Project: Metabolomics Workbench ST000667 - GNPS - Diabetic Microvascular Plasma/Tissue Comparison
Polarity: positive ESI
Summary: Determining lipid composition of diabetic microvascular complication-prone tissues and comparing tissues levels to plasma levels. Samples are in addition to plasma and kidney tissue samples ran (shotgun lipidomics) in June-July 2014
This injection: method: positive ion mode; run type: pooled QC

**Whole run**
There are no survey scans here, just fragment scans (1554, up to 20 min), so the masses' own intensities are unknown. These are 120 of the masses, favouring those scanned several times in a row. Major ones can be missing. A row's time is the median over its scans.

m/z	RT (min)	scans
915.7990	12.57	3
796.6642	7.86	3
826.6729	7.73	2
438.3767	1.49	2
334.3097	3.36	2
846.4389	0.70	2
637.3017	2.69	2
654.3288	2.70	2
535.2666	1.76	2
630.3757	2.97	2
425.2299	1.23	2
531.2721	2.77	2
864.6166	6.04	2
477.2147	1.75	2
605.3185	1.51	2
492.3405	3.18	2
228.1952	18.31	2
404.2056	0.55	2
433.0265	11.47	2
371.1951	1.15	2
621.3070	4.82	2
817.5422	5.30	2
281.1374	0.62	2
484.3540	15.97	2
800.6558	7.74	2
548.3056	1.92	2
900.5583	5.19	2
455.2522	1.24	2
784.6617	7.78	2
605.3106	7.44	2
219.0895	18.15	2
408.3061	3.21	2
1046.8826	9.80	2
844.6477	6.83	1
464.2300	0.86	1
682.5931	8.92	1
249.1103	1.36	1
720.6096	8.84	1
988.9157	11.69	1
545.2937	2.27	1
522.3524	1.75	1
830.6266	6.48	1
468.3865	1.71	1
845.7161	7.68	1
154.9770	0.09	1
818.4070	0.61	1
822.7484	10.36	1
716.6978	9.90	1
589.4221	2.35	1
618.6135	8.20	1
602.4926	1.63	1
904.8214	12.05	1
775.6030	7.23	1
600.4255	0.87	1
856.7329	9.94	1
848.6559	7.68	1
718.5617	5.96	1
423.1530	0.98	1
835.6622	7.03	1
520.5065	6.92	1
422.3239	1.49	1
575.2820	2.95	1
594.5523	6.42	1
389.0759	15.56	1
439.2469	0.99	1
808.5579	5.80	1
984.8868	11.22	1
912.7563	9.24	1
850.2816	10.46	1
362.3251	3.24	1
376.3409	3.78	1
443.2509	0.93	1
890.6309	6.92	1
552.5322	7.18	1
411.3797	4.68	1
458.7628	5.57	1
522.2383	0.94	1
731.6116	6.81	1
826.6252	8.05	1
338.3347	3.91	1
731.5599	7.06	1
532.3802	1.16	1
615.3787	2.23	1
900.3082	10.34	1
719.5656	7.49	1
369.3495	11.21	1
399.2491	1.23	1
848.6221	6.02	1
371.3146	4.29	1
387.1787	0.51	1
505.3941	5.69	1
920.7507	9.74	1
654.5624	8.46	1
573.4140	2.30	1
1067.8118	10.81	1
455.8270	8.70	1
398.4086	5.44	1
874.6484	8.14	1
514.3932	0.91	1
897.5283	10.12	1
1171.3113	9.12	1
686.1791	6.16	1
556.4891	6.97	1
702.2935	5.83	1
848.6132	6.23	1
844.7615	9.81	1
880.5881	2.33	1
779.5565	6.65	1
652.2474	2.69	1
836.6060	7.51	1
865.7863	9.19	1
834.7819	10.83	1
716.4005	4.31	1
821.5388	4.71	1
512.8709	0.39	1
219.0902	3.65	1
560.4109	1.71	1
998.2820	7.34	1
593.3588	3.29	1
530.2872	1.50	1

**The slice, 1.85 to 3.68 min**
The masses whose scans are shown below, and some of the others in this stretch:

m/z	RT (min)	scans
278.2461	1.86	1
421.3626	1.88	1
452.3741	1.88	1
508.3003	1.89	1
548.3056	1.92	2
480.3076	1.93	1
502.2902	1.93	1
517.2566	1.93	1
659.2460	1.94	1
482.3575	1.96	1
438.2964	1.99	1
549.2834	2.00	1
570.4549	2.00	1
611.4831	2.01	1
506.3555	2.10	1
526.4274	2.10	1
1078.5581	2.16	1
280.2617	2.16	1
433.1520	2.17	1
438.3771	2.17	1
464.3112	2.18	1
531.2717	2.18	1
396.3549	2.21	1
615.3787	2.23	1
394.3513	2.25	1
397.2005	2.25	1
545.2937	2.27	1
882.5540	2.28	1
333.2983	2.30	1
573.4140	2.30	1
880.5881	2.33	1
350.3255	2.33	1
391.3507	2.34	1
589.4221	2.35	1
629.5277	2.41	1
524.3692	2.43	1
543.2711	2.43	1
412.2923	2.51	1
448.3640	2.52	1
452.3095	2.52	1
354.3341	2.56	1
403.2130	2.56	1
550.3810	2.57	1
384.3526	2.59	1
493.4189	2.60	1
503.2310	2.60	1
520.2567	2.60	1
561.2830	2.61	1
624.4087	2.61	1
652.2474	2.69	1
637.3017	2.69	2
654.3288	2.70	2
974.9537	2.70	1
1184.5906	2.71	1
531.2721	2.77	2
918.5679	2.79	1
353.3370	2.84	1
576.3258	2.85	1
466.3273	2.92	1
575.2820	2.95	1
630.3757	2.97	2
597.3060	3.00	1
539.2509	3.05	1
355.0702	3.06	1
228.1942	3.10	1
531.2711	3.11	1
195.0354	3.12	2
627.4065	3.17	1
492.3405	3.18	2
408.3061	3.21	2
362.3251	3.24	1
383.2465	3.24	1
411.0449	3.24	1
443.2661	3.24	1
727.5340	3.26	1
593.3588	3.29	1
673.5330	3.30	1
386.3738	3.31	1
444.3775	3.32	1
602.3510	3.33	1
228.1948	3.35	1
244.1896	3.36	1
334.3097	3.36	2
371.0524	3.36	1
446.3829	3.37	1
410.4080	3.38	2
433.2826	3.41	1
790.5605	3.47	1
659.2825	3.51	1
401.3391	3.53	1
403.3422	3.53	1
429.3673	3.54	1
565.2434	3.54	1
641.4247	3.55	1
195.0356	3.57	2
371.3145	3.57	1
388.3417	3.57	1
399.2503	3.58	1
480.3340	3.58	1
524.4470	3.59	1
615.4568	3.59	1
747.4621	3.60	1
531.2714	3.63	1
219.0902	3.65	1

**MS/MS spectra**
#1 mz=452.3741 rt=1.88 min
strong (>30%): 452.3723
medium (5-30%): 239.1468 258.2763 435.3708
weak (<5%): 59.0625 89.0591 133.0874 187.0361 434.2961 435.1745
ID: Fragments with one fitting formula: 89.0591 C4H9O2+. Often a marker: 89.0591 (polyethylene glycol unit); isomers are possible.

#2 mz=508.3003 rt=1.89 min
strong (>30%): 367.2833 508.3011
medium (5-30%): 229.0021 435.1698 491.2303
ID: Composition C24H47NO8P+; not identified further. Estimated probability 0.97. Likely class: Glycerophospholipids.
Peak formulas, by exact mass: 367.2833: C22H39O4+; 508.3011: C24H47NO8P+ (precursor)

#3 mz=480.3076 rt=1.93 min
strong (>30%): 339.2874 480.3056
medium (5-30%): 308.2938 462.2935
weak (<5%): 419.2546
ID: Fragments are those of a lysophosphatidylethanolamine. Mass fits LPE 18:1, C23H46NO7P, as [M+H]+. Double-bond position and branching are not determined.
Peak formulas, by exact mass: 308.2938: C20H38NO+; 339.2874: C21H39O3+; 419.2546: C21H40O6P+; 480.3056: C23H47NO7P+ (precursor)

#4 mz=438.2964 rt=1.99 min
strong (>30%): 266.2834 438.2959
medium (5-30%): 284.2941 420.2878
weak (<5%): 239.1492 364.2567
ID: Lipid LPE O-16:1 (C21H44NO6P, [M+H]+), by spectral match. The chain is known only by its carbons and double bonds. Belongs to ether lysophosphatidylethanolamine.
Peak formulas, by exact mass: 266.2834: C18H36N+; 284.2941: C18H38NO+; 420.2878: C21H43NO5P+; 438.2959: C21H45NO6P+ (precursor)

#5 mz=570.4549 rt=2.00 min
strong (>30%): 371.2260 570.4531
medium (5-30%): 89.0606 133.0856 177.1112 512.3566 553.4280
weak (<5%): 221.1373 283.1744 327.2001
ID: Likely formula C29H60O9 ([M+NH4]+, ion C29H64NO9+). Estimated probability 0.96. Likely class: Organooxygen compounds.
Peak formulas, by exact mass: 89.0606: C4H9O2+; 133.0856: C6H13O3+; 177.1112: C8H17O4+; 221.1373: C10H21O5+; 283.1744: C12H27O7+; 327.2001: C14H31O8+; 371.2260: C16H35O9+; 553.4280: C29H61O9+; 570.4531: C29H64NO9+ (precursor)
Structure candidates for C29H60O9 [M+NH4]+, most likely first: CCCCCCCCCCCC(C)OCCOCCOCCOCCOCCOCCOCCOCCO: 0.23; CCCCCCCCCCCCCOCCOCCOCCOCCOCCOCCOCCOCCO: 0.06; CCCCCCC(CCCCCC)OCCOCCOCCOCCOCCOCCOCCOCCO (in silico): 0.03; something else: 0.68

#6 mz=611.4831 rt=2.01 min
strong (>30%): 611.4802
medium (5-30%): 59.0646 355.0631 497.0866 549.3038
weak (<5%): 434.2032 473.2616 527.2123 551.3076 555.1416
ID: Tentative composition C31H67N2O9+. This ion alone may not settle the call.

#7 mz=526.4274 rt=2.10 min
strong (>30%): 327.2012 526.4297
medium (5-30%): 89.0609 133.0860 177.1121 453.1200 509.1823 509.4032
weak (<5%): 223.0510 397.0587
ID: Likely formula C27H56O8 ([M+NH4]+, ion C27H60NO8+). Estimated probability 0.92. Likely class: Organooxygen compounds.
Peak formulas, by exact mass: 327.2012: C14H31O8+; 509.4032: C27H57O8+; 526.4297: C27H60NO8+ (precursor)

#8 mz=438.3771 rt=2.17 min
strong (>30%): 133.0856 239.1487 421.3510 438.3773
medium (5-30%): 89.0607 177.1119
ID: Likely formula C23H48O6 ([M+NH4]+, ion C23H52NO6+). Estimated probability 0.98. Likely class: Organooxygen compounds.
Peak formulas, by exact mass: 239.1487: C10H23O6+; 421.3510: C23H49O6+; 438.3773: C23H52NO6+ (precursor)
Structure candidates for C23H48O6 [M+NH4]+, most likely first: 2-[2-[2-[2-(2-tridecoxyethoxy)ethoxy]ethoxy]ethoxy]ethanol, CCCCCCCCCCCCCOCCOCCOCCOCCOCCO: 0.20; CCCCCCCCCCCC(C)OCCOCCOCCOCCOCCO (in silico): 0.08; CC(C)CC(C)CCCC(C)CCOCCOCCOCCOCCOCCO: 0.03; something else: 0.69

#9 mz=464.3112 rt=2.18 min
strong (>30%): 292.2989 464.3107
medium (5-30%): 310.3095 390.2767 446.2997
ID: Lipid LPE O-18:2 (C23H46NO6P, [M+H]+); chains and positions are not fixed. Estimated probability 0.95.
Peak formulas, by exact mass: 292.2989: C20H38N+; 310.3095: C20H40NO+; 390.2767: C20H41NO4P+; 446.2997: C23H45NO5P+; 464.3107: C23H47NO6P+ (precursor)

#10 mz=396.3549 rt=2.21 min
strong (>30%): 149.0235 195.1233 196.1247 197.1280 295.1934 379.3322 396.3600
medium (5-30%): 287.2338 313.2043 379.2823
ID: Neutral losses: NH3 to 379.3322.

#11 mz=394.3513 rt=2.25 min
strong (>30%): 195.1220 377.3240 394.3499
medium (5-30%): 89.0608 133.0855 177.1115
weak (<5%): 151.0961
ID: Likely formula C21H44O5 ([M+NH4]+, ion C21H48NO5+). Estimated probability 0.95. Likely class: Organooxygen compounds.
Peak formulas, by exact mass: 151.0961: C6H15O4+; 195.1220: C8H19O5+; 377.3240: C21H45O5+; 394.3499: C21H48NO5+ (precursor)
Structure candidates for C21H44O5 [M+NH4]+, most likely first: 2-[2-[2-(2-tridecoxyethoxy)ethoxy]ethoxy]ethanol, CCCCCCCCCCCCCOCCOCCOCCOCCO: 0.26; 2-[2-[2-[2-(11-methyldodecoxy)ethoxy]ethoxy]ethoxy]ethanol, CC(C)CCCCCCCCCCOCCOCCOCCOCCO: 0.03; something else: 0.71

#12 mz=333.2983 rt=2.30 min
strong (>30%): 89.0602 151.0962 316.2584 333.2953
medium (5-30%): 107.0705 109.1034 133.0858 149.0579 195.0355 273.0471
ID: Likely formula C19H40O4 ([M+H]+, ion C19H41O4+). Estimated probability 0.90.
Peak formulas, by exact mass: 107.0705: C4H11O3+; 151.0962: C6H15O4+
Structure candidates for C19H40O4 [M+H]+, most likely first: 2-[2-(2-tridecoxyethoxy)ethoxy]ethanol, CCCCCCCCCCCCCOCCOCCOCCO: 0.39; 1-[2-[2-(2-pentoxyethoxy)ethoxy]ethoxy]octane, CCCCCCCCOCCOCCOCCOCCCCC: 0.05; 2-[2-(2-tridecan-6-yloxyethoxy)ethoxy]ethanol, CCCCCCCC(CCCCC)OCCOCCOCCO: 0.05; 2-[2-(2-tridecan-5-yloxyethoxy)ethoxy]ethanol, CCCCCCCCC(CCCC)OCCOCCOCCO: 0.04; something else: 0.47

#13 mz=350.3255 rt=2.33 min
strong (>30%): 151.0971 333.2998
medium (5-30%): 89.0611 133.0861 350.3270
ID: Comes out with scan 12, and the two masses fit one molecule, C19H40O4, as [M+H]+ there and [M+NH4]+ here. [M+NH4]+ of C19H40O4; a weak lead is 2-[2-(2-tridecoxyethoxy)ethoxy]ethanol, CCCCCCCCCCCCCOCCOCCOCCO or something close to it. Estimated probability 0.51. Likely class: Organooxygen compounds.
Peak formulas, by exact mass: 151.0971: C6H15O4+; 333.2998: C19H41O4+; 350.3270: C19H44NO4+ (precursor)

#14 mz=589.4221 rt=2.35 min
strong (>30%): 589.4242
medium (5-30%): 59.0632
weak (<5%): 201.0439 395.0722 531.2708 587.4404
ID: Tentative composition C30H62NaO9+. This ion alone may not settle the call.

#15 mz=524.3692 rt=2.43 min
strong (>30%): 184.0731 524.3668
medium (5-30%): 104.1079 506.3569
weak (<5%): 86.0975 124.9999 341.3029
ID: lysophosphatidylcholine; LPC 18:0; C26H54NO7P; [M+H]+.
Peak formulas, by exact mass: 104.1079: C5H14NO+; 124.9999: C2H6O4P+; 184.0731: C5H15NO4P+; 341.3029: C21H41O3+; 506.3569: C26H53NO6P+; 524.3668: C26H55NO7P+ (precursor)

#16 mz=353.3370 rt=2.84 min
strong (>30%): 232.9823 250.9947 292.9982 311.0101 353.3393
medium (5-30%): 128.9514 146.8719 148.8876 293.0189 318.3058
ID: Tentative composition C23H45O2+. This scan alone may not settle the call. Some main peaks are unassigned, so the spectrum may be mixed.

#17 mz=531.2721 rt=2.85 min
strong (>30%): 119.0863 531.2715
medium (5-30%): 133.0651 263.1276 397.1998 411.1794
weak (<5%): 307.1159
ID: Formula candidates: C33H39O6+ 0.50. If C33H39O6+: assigned ions: 411.1794 C24H27O6+, 397.1998 C24H29O5+, 307.1159 C16H19O6+, 263.1276 C15H19O4+, 133.0651 C9H9O+, 119.0863 C9H11+.

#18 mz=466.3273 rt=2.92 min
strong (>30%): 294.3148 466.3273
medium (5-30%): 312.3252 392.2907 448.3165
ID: Likely formula C23H48NO6P ([M+H]+, ion C23H49NO6P+). Estimated probability 0.98. Likely class: Glycerophospholipids.
Peak formulas, by exact mass: 294.3148: C20H40N+; 312.3252: C20H42NO+; 392.2907: C20H43NO4P+; 448.3165: C23H47NO5P+; 466.3273: C23H49NO6P+ (precursor)

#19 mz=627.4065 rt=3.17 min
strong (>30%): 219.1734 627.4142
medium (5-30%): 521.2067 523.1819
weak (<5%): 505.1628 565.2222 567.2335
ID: Formula candidates: C34H59O10+ 0.11.

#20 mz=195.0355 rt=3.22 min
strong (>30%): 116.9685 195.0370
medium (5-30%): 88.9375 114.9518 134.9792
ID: Likely inorganic or metal-containing ion. Estimated probability 0.80.

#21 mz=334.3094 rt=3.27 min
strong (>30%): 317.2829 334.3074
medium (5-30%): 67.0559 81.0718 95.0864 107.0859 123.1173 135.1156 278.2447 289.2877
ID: Formula candidates: C22H40NO+ 0.84. Top candidate: [M+H]+ of C22H39NO. If C22H40NO+: assigned product ions: 317.2829 C22H37O+, 289.2877 C21H37+, 123.1173 C9H15+, 107.0859 C8H11+, 95.0864 C7H11+.

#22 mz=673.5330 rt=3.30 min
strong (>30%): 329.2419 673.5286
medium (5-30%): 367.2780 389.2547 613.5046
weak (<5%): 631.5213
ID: Formula candidates: C37H73N2O8+ 0.17.

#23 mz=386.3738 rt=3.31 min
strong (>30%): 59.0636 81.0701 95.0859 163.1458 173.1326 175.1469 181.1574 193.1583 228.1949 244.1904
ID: Tentative composition C27H48N+. This spectrum alone may not be enough to confirm it. Some main peaks are unassigned, so the spectrum may be mixed.

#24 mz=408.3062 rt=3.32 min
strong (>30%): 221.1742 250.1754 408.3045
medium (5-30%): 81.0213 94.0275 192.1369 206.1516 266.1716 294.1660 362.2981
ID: Tentative composition C22H43NNaO4+. This ion alone may not settle the call. Estimated probability 0.60.
Peak formulas, by exact mass: 81.0213: C4H3NO+•; 206.1516: C11H21NNaO+; 221.1742: C11H25O4+; 266.1716: C13H25NNaO3+; 294.1660: C14H25NNaO4+; 408.3045: C22H43NNaO4+ (precursor)

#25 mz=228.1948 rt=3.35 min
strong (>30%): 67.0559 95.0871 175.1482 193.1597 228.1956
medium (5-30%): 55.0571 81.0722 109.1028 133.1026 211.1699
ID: Composition C13H26NO2+; not identified further.

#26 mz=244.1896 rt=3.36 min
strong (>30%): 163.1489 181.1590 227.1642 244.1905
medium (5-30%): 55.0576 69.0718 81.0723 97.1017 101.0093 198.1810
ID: Composition C13H26NO3+; not identified further. This scan alone may not settle the call.

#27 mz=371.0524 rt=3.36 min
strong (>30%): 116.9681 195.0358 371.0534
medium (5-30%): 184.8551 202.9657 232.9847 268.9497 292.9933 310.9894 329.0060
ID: Likely metal adduct ion. Estimated probability 0.78.

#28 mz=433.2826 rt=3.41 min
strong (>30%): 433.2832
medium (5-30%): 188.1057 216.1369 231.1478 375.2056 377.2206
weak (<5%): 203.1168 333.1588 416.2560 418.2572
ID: Likely CCOc1ccc2c(c1)C(C)=CC(C)(C)N2c1cc(OCC)cc2c1NC(C)(C)C=C2C (C28H36N2O2, [M+H]+). Estimated probability 0.71.
Peak formulas, by exact mass: 188.1057: C12H14NO+; 203.1168: C12H15N2O+; 216.1369: C14H18NO+; 231.1478: C14H19N2O+; 333.1588: C21H21N2O2+; 375.2056: C24H27N2O2+; 377.2206: C24H29N2O2+; 416.2560: C28H34NO2+; 433.2832: C28H37N2O2+ (precursor)
Structure candidates for C28H36N2O2 [M+H]+, most likely first: CCOc1ccc2c(c1)C(C)=CC(C)(C)N2c1cc(OCC)cc2c1NC(C)(C)C=C2C: 0.71; something else: 0.29

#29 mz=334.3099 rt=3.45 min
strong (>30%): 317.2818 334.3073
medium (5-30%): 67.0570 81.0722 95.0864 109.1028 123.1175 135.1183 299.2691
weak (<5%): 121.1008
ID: Formula candidates: C22H40NO+ 0.77. Top candidate: [M+H]+ of C22H39NO. If C22H40NO+: fragments: 317.2818 C22H37O+, 123.1175 C9H15+, 121.1008 C9H13+, 95.0864 C7H11+.

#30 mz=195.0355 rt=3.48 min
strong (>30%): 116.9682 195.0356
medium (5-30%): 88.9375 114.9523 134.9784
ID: Likely inorganic or metal-containing ion. Estimated probability 0.80.

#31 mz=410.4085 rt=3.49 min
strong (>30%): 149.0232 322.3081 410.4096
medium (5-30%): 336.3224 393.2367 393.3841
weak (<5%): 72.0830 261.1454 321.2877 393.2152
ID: Likely formula C25H51N3O ([M+H]+, ion C25H52N3O+).

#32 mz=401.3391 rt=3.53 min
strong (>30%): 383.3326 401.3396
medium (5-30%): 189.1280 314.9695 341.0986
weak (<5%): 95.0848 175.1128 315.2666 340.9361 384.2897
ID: Likely formula C27H44O2 ([M+H]+, ion C27H45O2+). Estimated probability 0.79. Likely class: Steroids and steroid derivatives.
Peak formulas, by exact mass: 95.0848: C7H11+; 189.1280: C13H17O+; 315.2666: C22H35O+; 383.3326: C27H43O+; 401.3396: C27H45O2+ (precursor)
Structure candidates for C27H44O2 [M+H]+, most likely first: cholesta-5,7-dien-3beta,4beta-diol, CC(C)CCCC(C)C1CCC2C3=CC=C4C(O)C(O)CCC4(C)C3CCC21C: 0.10; Colestolone, CC(C)CCCC(C)C1CC(=O)C2=C3CCC4CC(O)CCC4(C)C3CCC21C: 0.04; something else: 0.86

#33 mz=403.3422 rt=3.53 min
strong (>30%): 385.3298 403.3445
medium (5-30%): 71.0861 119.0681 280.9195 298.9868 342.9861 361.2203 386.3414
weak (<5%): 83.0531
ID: Fragments with one fitting formula: 71.0861 C5H11+. Formula candidates: C24H43N4O+ 0.32.

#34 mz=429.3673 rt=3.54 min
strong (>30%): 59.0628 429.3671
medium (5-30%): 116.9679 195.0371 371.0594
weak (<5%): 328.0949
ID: Tentative composition C24H49N2O4+. This ion alone may not settle the call.

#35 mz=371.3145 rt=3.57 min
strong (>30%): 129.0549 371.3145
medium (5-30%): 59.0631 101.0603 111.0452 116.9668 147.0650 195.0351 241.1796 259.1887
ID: [M+H]+ of C22H42O4; best candidate, uncertain: Di(2-ethylhexyl) adipate, CCCCC(CC)COC(=O)CCCCC(=O)OCC(CC)CCCC. Estimated probability 0.53. Likely class: Fatty Acyls.
Peak formulas, by exact mass: 101.0603: C5H9O2+; 129.0549: C6H9O3+; 147.0650: C6H11O4+; 241.1796: C14H25O3+; 259.1887: C14H27O4+; 371.3145: C22H43O4+ (precursor)
Structure candidates for C22H42O4 [M+H]+, most likely first: Di(2-ethylhexyl) adipate, CCCCC(CC)COC(=O)CCCCC(=O)OCC(CC)CCCC: 0.53; Dioctyl adipate, CCCCCCCCOC(=O)CCCCC(=O)OCCCCCCCC: 0.05; something else: 0.42

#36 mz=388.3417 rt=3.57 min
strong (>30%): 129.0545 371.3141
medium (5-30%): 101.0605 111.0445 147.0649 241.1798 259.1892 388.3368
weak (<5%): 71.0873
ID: Comes out with scan 35, and together they fit one molecule, C22H42O4, as [M+H]+ there and [M+NH4]+ here. [M+NH4]+ of C22H42O4; best candidate, uncertain: Di(2-ethylhexyl) adipate, CCCCC(CC)COC(=O)CCCCC(=O)OCC(CC)CCCC. Estimated probability 0.66.
Peak formulas, by exact mass: 101.0605: C5H9O2+; 111.0445: C6H7O2+; 129.0545: C6H9O3+; 147.0649: C6H11O4+; 259.1892: C14H27O4+; 371.3141: C22H43O4+
Structure candidates for C22H42O4 [M+NH4]+, most likely first: Di(2-ethylhexyl) adipate, CCCCC(CC)COC(=O)CCCCC(=O)OCC(CC)CCCC: 0.66; Dioctyl adipate, CCCCCCCCOC(=O)CCCCC(=O)OCCCCCCCC: 0.07; something else: 0.27

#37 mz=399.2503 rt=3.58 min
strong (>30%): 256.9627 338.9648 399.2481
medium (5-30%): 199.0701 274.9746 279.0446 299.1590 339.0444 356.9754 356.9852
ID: Tentative composition C18H40O7P+. This scan alone may not settle the call.

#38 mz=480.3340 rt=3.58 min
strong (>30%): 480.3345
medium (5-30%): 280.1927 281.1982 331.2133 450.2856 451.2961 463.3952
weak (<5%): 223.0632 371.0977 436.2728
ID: Tentative composition C33H42N3+.

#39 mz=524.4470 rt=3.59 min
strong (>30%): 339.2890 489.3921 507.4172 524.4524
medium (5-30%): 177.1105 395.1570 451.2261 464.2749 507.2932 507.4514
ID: Tentative composition C28H62NO7+. This scan alone may not settle the call.

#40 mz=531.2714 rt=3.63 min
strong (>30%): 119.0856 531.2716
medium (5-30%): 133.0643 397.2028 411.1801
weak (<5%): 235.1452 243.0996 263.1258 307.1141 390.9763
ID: Tentative composition C33H39O6+. This ion alone may not settle the call. Estimated probability 0.85.
Peak formulas, by exact mass: 119.0856: C9H11+; 133.0643: C9H9O+; 397.2028: C24H29O5+; 411.1801: C24H27O6+; 531.2716: C33H39O6+ (precursor)

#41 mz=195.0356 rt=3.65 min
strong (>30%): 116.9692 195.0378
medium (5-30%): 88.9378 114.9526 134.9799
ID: Likely inorganic or metal-containing ion. Estimated probability 0.80.

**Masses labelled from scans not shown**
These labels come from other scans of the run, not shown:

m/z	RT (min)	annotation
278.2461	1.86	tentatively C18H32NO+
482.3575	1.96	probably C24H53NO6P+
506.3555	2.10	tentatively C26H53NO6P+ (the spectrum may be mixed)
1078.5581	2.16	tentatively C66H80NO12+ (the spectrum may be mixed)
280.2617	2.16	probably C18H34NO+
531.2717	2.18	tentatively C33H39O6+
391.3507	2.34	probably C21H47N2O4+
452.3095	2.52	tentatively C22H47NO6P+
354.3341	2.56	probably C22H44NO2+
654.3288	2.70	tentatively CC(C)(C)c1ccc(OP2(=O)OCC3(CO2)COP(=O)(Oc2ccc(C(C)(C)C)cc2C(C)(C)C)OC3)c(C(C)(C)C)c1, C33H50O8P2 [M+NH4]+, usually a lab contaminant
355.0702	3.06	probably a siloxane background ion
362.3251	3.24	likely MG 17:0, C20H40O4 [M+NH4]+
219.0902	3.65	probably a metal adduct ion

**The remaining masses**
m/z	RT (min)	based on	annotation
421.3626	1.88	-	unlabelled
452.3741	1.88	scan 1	unlabelled
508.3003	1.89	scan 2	C24H47NO8P+
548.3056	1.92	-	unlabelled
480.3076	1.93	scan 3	LPE 18:1, C23H46NO7P [M+H]+
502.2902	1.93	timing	probably [M+Na]+ of the molecule that gives 480.3076 (LPE 18:1)
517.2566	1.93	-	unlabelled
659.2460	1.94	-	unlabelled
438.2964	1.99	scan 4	putatively LPE O-16:1, C21H44NO6P [M+H]+
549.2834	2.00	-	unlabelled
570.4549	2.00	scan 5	probably C29H60O9 [M+NH4]+, in a PEG-type series, so probably a contaminant
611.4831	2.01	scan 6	tentatively C31H67N2O9+
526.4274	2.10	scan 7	probably C27H56O8 [M+NH4]+, in a PEG-type series, so probably a contaminant
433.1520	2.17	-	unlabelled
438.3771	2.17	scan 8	probably C23H48O6 [M+NH4]+, in a PEG-type series, so probably a contaminant
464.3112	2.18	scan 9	LPE O-18:2, C23H46NO6P [M+H]+
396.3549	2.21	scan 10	unlabelled
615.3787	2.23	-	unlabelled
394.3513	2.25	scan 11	probably C21H44O5 [M+NH4]+, in a PEG-type series, so probably a contaminant
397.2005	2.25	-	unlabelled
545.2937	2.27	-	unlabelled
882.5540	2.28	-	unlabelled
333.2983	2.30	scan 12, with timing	probably [M+H]+ of the molecule that gives 350.3255 (tentatively 2-[2-(2-tridecoxyethoxy)ethoxy]ethanol or an isomer), usually a lab contaminant
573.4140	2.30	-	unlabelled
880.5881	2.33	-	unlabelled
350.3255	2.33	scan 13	tentatively 2-[2-(2-tridecoxyethoxy)ethoxy]ethanol or an isomer, C19H40O4 [M+NH4]+, usually a lab contaminant
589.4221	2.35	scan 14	tentatively C30H62NaO9+
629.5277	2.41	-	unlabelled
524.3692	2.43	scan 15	LPC 18:0, C26H54NO7P [M+H]+
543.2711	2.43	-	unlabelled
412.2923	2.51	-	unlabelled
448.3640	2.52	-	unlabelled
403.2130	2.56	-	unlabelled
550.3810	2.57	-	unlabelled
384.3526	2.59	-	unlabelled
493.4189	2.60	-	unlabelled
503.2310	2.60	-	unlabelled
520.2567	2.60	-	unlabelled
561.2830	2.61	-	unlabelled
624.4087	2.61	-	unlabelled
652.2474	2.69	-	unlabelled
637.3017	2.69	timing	probably [M+H]+ of the molecule that gives 654.3288 (C33H50O8P2), usually a lab contaminant
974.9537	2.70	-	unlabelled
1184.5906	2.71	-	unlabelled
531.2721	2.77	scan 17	unlabelled
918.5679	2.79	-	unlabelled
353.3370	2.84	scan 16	tentatively C23H45O2+ (the spectrum may be mixed)
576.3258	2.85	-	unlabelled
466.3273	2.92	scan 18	probably C23H48NO6P [M+H]+
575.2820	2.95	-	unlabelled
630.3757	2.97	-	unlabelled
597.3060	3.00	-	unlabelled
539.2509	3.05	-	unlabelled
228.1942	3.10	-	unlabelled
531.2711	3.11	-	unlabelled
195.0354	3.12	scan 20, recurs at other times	probably an inorganic or metal-containing ion (perhaps background, or a peak's tail)
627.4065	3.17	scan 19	unlabelled
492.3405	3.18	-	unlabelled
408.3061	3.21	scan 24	tentatively C22H43NNaO4+
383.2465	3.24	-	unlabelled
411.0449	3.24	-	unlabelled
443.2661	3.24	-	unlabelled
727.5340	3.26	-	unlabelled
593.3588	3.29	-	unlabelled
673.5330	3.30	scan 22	unlabelled
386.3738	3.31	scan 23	tentatively C27H48N+ (the spectrum may be mixed)
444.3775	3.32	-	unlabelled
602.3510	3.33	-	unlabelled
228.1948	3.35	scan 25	probably C13H26NO2+
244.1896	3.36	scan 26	probably C13H26NO3+
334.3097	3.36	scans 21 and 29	unlabelled
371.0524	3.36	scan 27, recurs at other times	probably a metal adduct ion (perhaps background, or a peak's tail)
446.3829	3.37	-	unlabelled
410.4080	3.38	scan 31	probably C25H51N3O [M+H]+
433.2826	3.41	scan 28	likely CCOc1ccc2c(c1)C(C)=CC(C)(C)N2c1cc(OCC)cc2c1NC(C)(C)C=C2C, C28H36N2O2 [M+H]+, usually a lab contaminant
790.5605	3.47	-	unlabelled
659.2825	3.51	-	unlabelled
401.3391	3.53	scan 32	probably C27H44O2 [M+H]+
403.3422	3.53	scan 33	unlabelled
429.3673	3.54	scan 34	tentatively C24H49N2O4+
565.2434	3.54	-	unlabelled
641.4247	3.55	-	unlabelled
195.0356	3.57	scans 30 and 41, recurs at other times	probably an inorganic or metal-containing ion (perhaps background, or a peak's tail)
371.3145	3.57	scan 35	tentatively Di(2-ethylhexyl) adipate, C22H42O4 [M+H]+, usually a lab contaminant
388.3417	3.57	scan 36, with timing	probably [M+NH4]+ of the molecule that gives 371.3145 (tentatively Di(2-ethylhexyl) adipate), usually a lab contaminant
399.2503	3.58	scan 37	tentatively C18H40O7P+
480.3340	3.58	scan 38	tentatively C33H42N3+
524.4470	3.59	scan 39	tentatively C28H62NO7+
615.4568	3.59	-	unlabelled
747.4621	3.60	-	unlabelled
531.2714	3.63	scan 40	tentatively C33H39O6+

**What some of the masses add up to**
- At 1.93 min, 2 masses probably come from one molecule, LPE 18:1 (C23H46NO7P): 480.3076 [M+H]+ and 502.2902 [M+Na]+.
- At 2.33 min, 2 masses probably come from one molecule, tentatively 2-[2-(2-tridecoxyethoxy)ethoxy]ethanol or an isomer (C19H40O4), usually a lab contaminant: 350.3255 [M+NH4]+ and 333.2983 [M+H]+.
- At 2.70 min, 2 masses probably come from one molecule, tentatively CC(C)(C)c1ccc(OP2(=O)OCC3(CO2)COP(=O)(Oc2ccc(C(C)(C)C)cc2C(C)(C)C)OC3)c(C(C)(C)C)c1 (C33H50O8P2), usually a lab contaminant: 654.3288 [M+NH4]+ and 637.3017 [M+H]+.
- At 3.57 min, 2 masses probably come from one molecule, tentatively Di(2-ethylhexyl) adipate (C22H42O4), usually a lab contaminant: 371.3145 [M+H]+ and 388.3417 [M+NH4]+.